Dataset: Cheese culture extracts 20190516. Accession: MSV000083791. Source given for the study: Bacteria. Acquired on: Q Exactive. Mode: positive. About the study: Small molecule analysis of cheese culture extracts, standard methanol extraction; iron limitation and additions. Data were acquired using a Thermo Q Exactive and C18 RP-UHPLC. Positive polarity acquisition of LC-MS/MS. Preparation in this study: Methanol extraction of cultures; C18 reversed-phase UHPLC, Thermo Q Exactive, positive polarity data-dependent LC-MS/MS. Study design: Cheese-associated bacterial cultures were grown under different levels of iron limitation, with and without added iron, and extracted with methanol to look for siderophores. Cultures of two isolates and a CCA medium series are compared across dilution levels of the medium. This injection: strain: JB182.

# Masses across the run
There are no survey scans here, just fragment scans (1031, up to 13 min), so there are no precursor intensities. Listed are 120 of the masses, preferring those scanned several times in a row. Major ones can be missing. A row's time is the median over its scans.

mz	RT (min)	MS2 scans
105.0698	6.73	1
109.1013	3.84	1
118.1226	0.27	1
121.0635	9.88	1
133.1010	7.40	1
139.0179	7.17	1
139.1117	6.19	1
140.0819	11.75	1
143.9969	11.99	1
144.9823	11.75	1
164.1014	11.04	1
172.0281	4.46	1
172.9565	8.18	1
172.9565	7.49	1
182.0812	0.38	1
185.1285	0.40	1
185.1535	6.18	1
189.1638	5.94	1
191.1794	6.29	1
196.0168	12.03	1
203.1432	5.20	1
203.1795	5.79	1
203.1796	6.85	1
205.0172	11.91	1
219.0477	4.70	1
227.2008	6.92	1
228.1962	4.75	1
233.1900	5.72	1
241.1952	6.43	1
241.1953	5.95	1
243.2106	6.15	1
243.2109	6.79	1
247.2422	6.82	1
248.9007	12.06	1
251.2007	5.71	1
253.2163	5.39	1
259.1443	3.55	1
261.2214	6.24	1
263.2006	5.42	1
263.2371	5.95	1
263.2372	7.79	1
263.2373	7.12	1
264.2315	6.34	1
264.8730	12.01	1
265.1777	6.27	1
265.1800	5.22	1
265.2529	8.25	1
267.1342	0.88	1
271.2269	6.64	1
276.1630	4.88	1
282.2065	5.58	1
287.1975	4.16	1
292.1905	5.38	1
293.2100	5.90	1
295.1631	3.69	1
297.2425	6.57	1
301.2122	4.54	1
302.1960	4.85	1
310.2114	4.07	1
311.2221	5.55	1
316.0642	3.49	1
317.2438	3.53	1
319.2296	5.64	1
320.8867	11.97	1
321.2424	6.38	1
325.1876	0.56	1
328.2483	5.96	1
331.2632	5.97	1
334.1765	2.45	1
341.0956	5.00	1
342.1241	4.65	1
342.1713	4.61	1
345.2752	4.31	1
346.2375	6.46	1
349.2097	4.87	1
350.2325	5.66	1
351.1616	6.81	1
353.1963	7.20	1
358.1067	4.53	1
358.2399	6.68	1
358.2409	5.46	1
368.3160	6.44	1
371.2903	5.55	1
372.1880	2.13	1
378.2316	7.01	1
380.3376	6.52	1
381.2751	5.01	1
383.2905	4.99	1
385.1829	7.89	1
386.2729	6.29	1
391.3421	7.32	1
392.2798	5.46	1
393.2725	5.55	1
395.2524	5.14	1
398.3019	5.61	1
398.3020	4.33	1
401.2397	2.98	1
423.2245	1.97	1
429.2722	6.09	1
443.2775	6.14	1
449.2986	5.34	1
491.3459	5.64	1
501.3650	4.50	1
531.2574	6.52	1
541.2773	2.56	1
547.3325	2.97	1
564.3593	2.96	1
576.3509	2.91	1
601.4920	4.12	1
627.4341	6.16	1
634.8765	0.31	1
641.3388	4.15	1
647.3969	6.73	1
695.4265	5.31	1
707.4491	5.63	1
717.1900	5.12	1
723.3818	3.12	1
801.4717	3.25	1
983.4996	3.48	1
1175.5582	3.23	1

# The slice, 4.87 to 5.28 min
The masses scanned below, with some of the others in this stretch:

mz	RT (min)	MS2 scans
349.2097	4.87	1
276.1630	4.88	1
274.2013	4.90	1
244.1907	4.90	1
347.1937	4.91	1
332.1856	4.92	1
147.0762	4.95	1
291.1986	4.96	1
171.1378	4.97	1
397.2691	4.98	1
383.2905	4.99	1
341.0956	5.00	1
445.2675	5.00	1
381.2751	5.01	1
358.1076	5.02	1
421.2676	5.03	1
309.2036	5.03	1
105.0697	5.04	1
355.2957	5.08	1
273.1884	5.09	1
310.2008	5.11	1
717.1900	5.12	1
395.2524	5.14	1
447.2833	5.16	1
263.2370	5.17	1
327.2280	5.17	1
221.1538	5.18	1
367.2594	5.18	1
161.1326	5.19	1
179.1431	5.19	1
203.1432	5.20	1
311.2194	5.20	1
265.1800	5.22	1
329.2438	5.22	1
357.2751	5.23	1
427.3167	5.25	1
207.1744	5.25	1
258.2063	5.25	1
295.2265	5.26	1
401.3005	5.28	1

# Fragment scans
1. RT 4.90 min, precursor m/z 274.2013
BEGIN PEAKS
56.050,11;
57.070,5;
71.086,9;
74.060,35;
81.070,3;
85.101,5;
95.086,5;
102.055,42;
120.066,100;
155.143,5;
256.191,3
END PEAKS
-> Ion C14H28NO4+, likely [M+H]+ of C14H27NO4; structure open. Estimated probability 1.00. Class: Carboxylic acids and derivatives.
Assigned peaks:
  155.143 C10H19O+
  120.066 C4H10NO3+
  102.055 C4H8NO2+
  95.086 C7H11+
  85.101 C6H13+
  74.060 C3H8NO+
  71.086 C5H11+
  57.070 C4H9+
  56.050 C3H6N+
Possible structures for C14H27NO4 [M+H]+ (probability):
  Thr-C10:0, CCCCCCCCCC(=O)NC(C(=O)O)C(C)O (in silico), p=11%
  not listed, p=89%

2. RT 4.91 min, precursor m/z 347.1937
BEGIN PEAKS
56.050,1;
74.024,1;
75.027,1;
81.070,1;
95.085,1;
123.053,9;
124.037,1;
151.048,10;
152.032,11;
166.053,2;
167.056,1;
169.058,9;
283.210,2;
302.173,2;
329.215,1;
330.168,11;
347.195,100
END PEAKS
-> Ion C17H28N2NaO4+, likely [M+Na]+ of C17H28N2O4; structure open. Estimated probability 0.94. Class: Carboxylic acids and derivatives.
Assigned peaks:
  347.195 C17H28N2NaO4+ precursor
  330.168 C17H25NNaO4+ (NH3 lost)
  302.173 C16H25NNaO3+ (CH3NO lost)
  169.058 C5H10N2NaO3+
  152.032 C5H7NNaO3+
  151.048 C5H8N2NaO2+
  124.037 C4H7NNaO2+
  123.053 C4H8N2NaO+
  95.085 C7H11+
  81.070 C6H9+
  74.024 C2H4NO2+
  56.050 C3H6N+

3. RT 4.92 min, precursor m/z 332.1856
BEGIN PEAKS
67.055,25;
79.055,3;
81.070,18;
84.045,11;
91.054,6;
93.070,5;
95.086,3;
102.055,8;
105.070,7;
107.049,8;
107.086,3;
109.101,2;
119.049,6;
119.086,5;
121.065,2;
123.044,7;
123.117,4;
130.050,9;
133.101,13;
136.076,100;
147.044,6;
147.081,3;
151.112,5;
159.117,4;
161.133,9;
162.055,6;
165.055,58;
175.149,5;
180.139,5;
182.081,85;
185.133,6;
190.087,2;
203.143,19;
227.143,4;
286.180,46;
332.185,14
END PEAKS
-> [M+H]+ of FA 10:2 amide of tyrosine, C19H25NO4; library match, given at the level the spectrum supports.
Assigned peaks:
  332.185 C19H26NO4+ precursor
  286.180 C18H24NO2+ (CH2O2 lost)
  227.143 C16H19O+
  190.087 C11H12NO2+
  182.081 C9H12NO3+
  180.139 C11H18NO+
  165.055 C9H9O3+
  162.055 C9H8NO2+
  151.112 C10H15O+
  147.081 C10H11O+
  147.044 C9H7O2+
  136.076 C8H10NO+
  133.101 C10H13+
  123.117 C9H15+
  123.044 C7H7O2+
  121.065 C8H9O+
  119.049 C8H7O+
  109.101 C8H13+
  107.086 C8H11+
  107.049 C7H7O+
  105.070 C8H9+
  95.086 C7H11+
  93.070 C7H9+
  91.054 C7H7+
  84.045 C4H6NO+
  81.070 C6H9+
  79.055 C6H7+
  67.055 C5H7+

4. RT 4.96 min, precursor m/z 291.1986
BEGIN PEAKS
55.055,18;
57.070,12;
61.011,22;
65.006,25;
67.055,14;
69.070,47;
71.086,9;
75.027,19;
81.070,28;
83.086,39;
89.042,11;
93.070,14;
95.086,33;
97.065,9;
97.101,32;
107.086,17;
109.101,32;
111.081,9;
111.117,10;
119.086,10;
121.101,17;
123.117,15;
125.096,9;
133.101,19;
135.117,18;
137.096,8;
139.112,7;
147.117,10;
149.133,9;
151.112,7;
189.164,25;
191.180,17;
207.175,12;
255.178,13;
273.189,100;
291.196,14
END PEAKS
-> Formula candidates: C15H31O3S+, score 0.63. The first would be C15H30O3S as [M+H]+. If C15H31O3S+: fragments: 273.189 C15H29O2S+, 255.178 C15H27OS+, 207.175 C14H23O+, 191.180 C14H23+, 189.164 C14H21+, 151.112 C10H15O+, 149.133 C11H17+, 147.117 C11H15+, 139.112 C9H15O+, 137.096 C9H13O+, 135.117 C10H15+, 133.101 C10H13+, 125.096 C8H13O+, 123.117 C9H15+, 121.101 C9H13+, 119.086 C9H11+, 111.117 C8H15+, 111.081 C7H11O+, 109.101 C8H13+, 107.086 C8H11+, 97.101 C7H13+, 97.065 C6H9O+, 95.086 C7H11+, 93.070 C7H9+, 89.042 C4H9S+, 83.086 C6H11+, 81.070 C6H9+, 75.027 C3H7S+, 71.086 C5H11+, 69.070 C5H9+, 67.055 C5H7+, 65.006 CH5OS+, 61.011 C2H5S+, 57.070 C4H9+, 55.055 C4H7+. Mass differences fit H2O to 273.189, 2 H2O to 255.178.

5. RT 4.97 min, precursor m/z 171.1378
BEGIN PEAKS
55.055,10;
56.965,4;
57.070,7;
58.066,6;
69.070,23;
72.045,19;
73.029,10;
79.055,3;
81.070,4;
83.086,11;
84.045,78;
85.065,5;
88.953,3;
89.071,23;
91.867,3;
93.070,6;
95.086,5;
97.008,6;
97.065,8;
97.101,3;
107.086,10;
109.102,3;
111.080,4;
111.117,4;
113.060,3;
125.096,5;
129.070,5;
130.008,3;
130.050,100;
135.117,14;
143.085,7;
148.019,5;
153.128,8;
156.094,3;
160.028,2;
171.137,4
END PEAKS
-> Ion formula C10H19O2+; adduct and structure open. A better scan would help confirm this. Some main peaks are unassigned, so the spectrum may be mixed.

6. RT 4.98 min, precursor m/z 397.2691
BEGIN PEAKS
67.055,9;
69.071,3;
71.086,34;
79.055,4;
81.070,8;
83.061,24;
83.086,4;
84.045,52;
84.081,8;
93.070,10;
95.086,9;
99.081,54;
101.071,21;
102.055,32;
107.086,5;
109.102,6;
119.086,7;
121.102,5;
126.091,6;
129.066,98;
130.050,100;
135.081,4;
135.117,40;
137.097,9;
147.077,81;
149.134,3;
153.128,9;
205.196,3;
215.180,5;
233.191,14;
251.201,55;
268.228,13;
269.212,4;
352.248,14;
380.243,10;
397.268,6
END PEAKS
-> Ion C21H37N2O5+, likely [M+H]+ of C21H36N2O5; structure open. Estimated probability 0.77. Class: Carboxylic acids and derivatives.
Assigned peaks:
  397.268 C21H37N2O5+ precursor
  380.243 C21H34NO5+ (NH3 lost)
  352.248 C20H34NO4+ (CH3NO lost)
  269.212 C16H29O3+
  268.228 C16H30NO2+
  251.201 C16H27O2+
  233.191 C16H25O+
  215.180 C16H23+
  153.128 C10H17O+
  147.077 C5H11N2O3+
  137.097 C9H13O+
  135.117 C10H15+
  130.050 C5H8NO3+
  129.066 C5H9N2O2+
  126.091 C7H12NO+
  121.102 C9H13+
  119.086 C9H11+
  109.102 C8H13+
  107.086 C8H11+
  102.055 C4H8NO2+
  101.071 C4H9N2O+
  99.081 C6H11O+
  95.086 C7H11+
  93.070 C7H9+
  84.081 C5H10N+
  84.045 C4H6NO+
  83.086 C6H11+
  83.061 C4H7N2+
  81.070 C6H9+
  71.086 C5H11+
  67.055 C5H7+

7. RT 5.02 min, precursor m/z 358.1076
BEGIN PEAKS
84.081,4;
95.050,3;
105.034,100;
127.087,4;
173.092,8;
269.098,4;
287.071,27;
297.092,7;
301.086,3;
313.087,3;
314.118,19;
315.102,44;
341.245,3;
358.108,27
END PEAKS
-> Formula candidates: C22H16NO4+, score 0.86. If C22H16NO4+: assigned product ions: 315.102 C21H15O3+, 314.118 C21H16NO2+, 297.092 C21H13O2+, 287.071 C19H11O3+, 105.034 C7H5O+. Mass differences fit HNCO to 315.102, CO2 to 314.118.

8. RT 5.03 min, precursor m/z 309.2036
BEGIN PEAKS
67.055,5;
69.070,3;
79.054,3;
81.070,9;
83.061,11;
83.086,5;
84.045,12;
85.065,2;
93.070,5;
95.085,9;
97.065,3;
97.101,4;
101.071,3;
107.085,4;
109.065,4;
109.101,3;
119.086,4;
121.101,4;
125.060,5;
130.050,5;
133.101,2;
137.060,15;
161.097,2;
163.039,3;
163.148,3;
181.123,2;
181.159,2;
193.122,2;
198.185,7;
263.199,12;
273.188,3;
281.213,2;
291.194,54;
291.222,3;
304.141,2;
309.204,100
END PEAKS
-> Mass differences fit H2O to 291.194, CH2O2 to 263.199. Fragments with one fitting formula: 109.065 C7H9O+, 107.085 C8H11+, 101.071 C4H9N2O+, 97.101 C7H13+, 97.065 C6H9O+, 95.085 C7H11+, 93.070 C7H9+, 84.045 C4H6NO+, 83.086 C6H11+, 83.061 C4H7N2+, 81.070 C6H9+, 79.054 C6H7+, 69.070 C5H9+, 67.055 C5H7+.

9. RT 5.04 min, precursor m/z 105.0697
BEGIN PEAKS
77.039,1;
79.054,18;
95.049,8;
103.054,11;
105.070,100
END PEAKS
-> Ion formula C8H9+; adduct and structure open.

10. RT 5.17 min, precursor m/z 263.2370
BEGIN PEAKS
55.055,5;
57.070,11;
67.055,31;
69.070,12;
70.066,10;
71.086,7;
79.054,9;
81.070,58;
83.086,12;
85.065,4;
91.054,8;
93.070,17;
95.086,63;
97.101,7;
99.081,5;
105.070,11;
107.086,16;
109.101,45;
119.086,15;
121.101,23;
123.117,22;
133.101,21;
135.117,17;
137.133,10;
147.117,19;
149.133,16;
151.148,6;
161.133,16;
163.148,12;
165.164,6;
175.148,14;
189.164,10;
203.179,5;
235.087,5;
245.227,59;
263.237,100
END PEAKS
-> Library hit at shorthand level: FA 18:2 | C18H32O2 | [M+H-H2O]+. The chain is known only by its carbons and double bonds. Compound class: fatty acid.
Assigned peaks:
  263.237 C18H31O+ precursor
  245.227 C18H29+ (H2O lost)
  203.179 C15H23+ (C3H8O lost)
  189.164 C14H21+ (C4H10O lost)
  175.148 C13H19+ (C5H12O lost)
  165.164 C12H21+ (C6H10O lost)
  163.148 C12H19+
  161.133 C12H17+
  151.148 C11H19+
  149.133 C11H17+
  147.117 C11H15+
  137.133 C10H17+
  135.117 C10H15+
  133.101 C10H13+
  123.117 C9H15+
  121.101 C9H13+
  119.086 C9H11+
  109.101 C8H13+
  107.086 C8H11+
  105.070 C8H9+
  99.081 C6H11O+
  97.101 C7H13+
  95.086 C7H11+
  93.070 C7H9+
  91.054 C7H7+
  85.065 C5H9O+
  83.086 C6H11+
  81.070 C6H9+
  79.054 C6H7+

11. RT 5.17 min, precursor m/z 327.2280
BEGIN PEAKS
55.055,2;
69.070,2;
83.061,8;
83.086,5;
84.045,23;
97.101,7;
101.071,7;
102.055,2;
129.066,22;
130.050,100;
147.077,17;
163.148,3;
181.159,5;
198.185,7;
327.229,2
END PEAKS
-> Ion formula C17H31N2O4+; adduct and structure open. Estimated probability 1.00. Class: Carboxylic acids and derivatives.
Assigned peaks:
  327.229 C17H31N2O4+ precursor
  198.185 C12H24NO+
  181.159 C12H21O+
  147.077 C5H11N2O3+
  130.050 C5H8NO3+
  129.066 C5H9N2O2+
  101.071 C4H9N2O+
  97.101 C7H13+
  84.045 C4H6NO+
  83.086 C6H11+
  83.061 C4H7N2+

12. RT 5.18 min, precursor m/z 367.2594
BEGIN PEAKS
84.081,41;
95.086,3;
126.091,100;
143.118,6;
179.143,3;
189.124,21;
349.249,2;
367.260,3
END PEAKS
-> Ion C20H35N2O4+, likely [M+H]+ of C20H34N2O4; structure open. Estimated probability 0.94. Class: Carboxylic acids and derivatives.
Assigned peaks:
  367.260 C20H35N2O4+ precursor
  189.124 C8H17N2O3+
  143.118 C7H15N2O+
  126.091 C7H12NO+
  84.081 C5H10N+

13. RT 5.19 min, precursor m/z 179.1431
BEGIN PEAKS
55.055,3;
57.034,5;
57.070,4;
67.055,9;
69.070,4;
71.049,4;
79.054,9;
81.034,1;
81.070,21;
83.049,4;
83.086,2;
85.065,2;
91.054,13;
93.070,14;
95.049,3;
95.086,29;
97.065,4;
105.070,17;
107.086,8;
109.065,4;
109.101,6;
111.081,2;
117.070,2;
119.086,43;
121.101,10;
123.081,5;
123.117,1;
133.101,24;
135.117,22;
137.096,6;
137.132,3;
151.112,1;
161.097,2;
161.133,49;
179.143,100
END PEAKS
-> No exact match. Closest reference: 12-Hydroxy lauric acid, O=C(O)CCCCCCCCCCCO ([M+H-2H2O]+ 181.1587), shifted by -2.0157 (-H2). That gives C12H19O+. The link is tentative.
Assigned peaks:
  179.143 C12H19O+ precursor
  161.133 C12H17+ (H2O lost)
  137.132 C10H17+ (C2H2O lost)
  137.096 C9H13O+ (C3H6 lost)
  135.117 C10H15+ (C2H4O lost)
  133.101 C10H13+ (C2H6O lost)
  123.117 C9H15+ (C3H4O lost)
  123.081 C8H11O+ (C4H8 lost)
  121.101 C9H13+ (C3H6O lost)
  119.086 C9H11+ (C3H8O lost)
  111.081 C7H11O+ (C5H8 lost)
  109.101 C8H13+ (C4H6O lost)
  109.065 C7H9O+ (C5H10 lost)
  107.086 C8H11+ (C4H8O lost)
  105.070 C8H9+ (C4H10O lost)
  97.065 C6H9O+ (C6H10 lost)
  95.086 C7H11+ (C5H8O lost)
  95.049 C6H7O+ (C6H12 lost)
  93.070 C7H9+ (C5H10O lost)
  91.054 C7H7+ (C5H12O lost)
  85.065 C5H9O+ (C7H10 lost)
  83.086 C6H11+ (C6H8O lost)
  83.049 C5H7O+ (C7H12 lost)
  81.070 C6H9+ (C6H10O lost)
  81.034 C5H5O+ (C7H14 lost)
  79.054 C6H7+
  71.049 C4H7O+
  69.070 C5H9+
  67.055 C5H7+
  57.070 C4H9+
  57.034 C3H5O+
  55.055 C4H7+

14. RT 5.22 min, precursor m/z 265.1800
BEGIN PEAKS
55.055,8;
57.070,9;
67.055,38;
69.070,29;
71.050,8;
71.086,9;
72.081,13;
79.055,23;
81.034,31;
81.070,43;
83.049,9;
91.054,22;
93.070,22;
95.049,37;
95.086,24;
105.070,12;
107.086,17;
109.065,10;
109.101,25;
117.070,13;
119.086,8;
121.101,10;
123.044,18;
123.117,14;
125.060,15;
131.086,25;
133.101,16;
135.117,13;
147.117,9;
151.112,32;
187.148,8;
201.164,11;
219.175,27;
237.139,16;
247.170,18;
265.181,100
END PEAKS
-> Ion formula C16H25O3+; adduct and structure open. Estimated probability 0.99.
Assigned peaks:
  265.181 C16H25O3+ precursor
  247.170 C16H23O2+ (H2O lost)
  219.175 C15H23O+ (CH2O2 lost)
  201.164 C15H21+ (CH2O2 + H2O lost)
  187.148 C14H19+ (C2H6O3 lost)
  151.112 C10H15O+
  147.117 C11H15+
  135.117 C10H15+
  133.101 C10H13+
  131.086 C10H11+
  125.060 C7H9O2+
  123.117 C9H15+
  123.044 C7H7O2+
  121.101 C9H13+
  119.086 C9H11+
  117.070 C9H9+
  109.101 C8H13+
  109.065 C7H9O+
  107.086 C8H11+
  105.070 C8H9+
  95.086 C7H11+
  95.049 C6H7O+
  93.070 C7H9+
  91.054 C7H7+
  83.049 C5H7O+
  81.070 C6H9+
  81.034 C5H5O+
  79.055 C6H7+
  71.086 C5H11+
  71.050 C4H7O+
  69.070 C5H9+
  67.055 C5H7+
  57.070 C4H9+
  55.055 C4H7+

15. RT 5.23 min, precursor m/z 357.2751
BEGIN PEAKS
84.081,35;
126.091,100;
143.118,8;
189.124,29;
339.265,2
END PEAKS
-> Ion C19H37N2O4+, likely [M+H]+ of C19H36N2O4; structure open. Estimated probability 0.99. Class: Carboxylic acids and derivatives.
Assigned peaks:
  189.124 C8H17N2O3+
  143.118 C7H15N2O+
  126.091 C7H12NO+
  84.081 C5H10N+
Possible structures for C19H36N2O4 [M+H]+ (probability):
  2-acetamido-6-(undecanoylamino)hexanoic acid, CCCCCCCCCCC(=O)NCCCCC(NC(C)=O)C(=O)O, p=30%
  CCCCCCCCCCC(=O)NC(CCCCNC(C)=O)C(=O)O (in silico), p=13%
  not listed, p=57%

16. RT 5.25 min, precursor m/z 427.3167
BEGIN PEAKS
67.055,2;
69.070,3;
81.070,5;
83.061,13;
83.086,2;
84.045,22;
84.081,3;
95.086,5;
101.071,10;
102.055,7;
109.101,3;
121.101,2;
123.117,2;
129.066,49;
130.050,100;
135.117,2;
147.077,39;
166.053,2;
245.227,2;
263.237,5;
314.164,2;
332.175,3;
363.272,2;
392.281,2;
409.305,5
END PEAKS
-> Ion C23H43N2O5+, likely [M+H]+ of C23H42N2O5; structure open. Estimated probability 0.95. Class: Carboxylic acids and derivatives.
Assigned peaks:
  263.237 C18H31O+
  147.077 C5H11N2O3+
  130.050 C5H8NO3+
  129.066 C5H9N2O2+
  102.055 C4H8NO2+
  101.071 C4H9N2O+
  95.086 C7H11+
  84.045 C4H6NO+
  83.061 C4H7N2+
  81.070 C6H9+

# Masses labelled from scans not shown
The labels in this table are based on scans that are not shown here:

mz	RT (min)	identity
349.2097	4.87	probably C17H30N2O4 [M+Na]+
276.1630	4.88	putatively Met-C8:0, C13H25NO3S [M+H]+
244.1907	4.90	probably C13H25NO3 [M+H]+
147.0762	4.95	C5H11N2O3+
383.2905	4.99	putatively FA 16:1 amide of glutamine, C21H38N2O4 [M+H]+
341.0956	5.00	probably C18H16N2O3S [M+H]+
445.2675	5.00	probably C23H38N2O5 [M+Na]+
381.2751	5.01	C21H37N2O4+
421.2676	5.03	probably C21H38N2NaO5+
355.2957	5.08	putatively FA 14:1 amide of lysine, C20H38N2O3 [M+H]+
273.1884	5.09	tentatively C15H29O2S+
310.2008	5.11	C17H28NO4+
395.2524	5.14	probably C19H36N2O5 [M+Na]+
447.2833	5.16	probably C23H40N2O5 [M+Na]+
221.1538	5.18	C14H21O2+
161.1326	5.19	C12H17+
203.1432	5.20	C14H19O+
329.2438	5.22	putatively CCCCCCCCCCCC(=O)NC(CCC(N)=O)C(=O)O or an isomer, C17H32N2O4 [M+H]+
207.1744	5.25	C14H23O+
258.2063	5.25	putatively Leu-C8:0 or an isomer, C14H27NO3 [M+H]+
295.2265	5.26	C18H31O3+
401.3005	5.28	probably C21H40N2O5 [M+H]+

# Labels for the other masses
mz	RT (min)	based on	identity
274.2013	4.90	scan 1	probably C14H27NO4 [M+H]+
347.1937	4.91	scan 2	probably C17H28N2O4 [M+Na]+
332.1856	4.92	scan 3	putatively FA 10:2 amide of tyrosine, C19H25NO4 [M+H]+
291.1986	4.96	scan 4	unassigned
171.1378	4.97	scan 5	probably C10H19O2+ (the spectrum may be mixed)
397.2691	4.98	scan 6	probably C21H36N2O5 [M+H]+
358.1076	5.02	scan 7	unassigned
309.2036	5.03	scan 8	unassigned
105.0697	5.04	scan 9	probably C8H9+
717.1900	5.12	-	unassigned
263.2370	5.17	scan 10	putatively FA 18:2, C18H32O2 [M+H-H2O]+
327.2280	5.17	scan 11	C17H31N2O4+
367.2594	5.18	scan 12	probably C20H34N2O4 [M+H]+
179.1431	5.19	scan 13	C12H19O+
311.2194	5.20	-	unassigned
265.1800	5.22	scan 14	C16H25O3+
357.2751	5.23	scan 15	probably C19H36N2O4 [M+H]+
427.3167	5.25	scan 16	probably C23H42N2O5 [M+H]+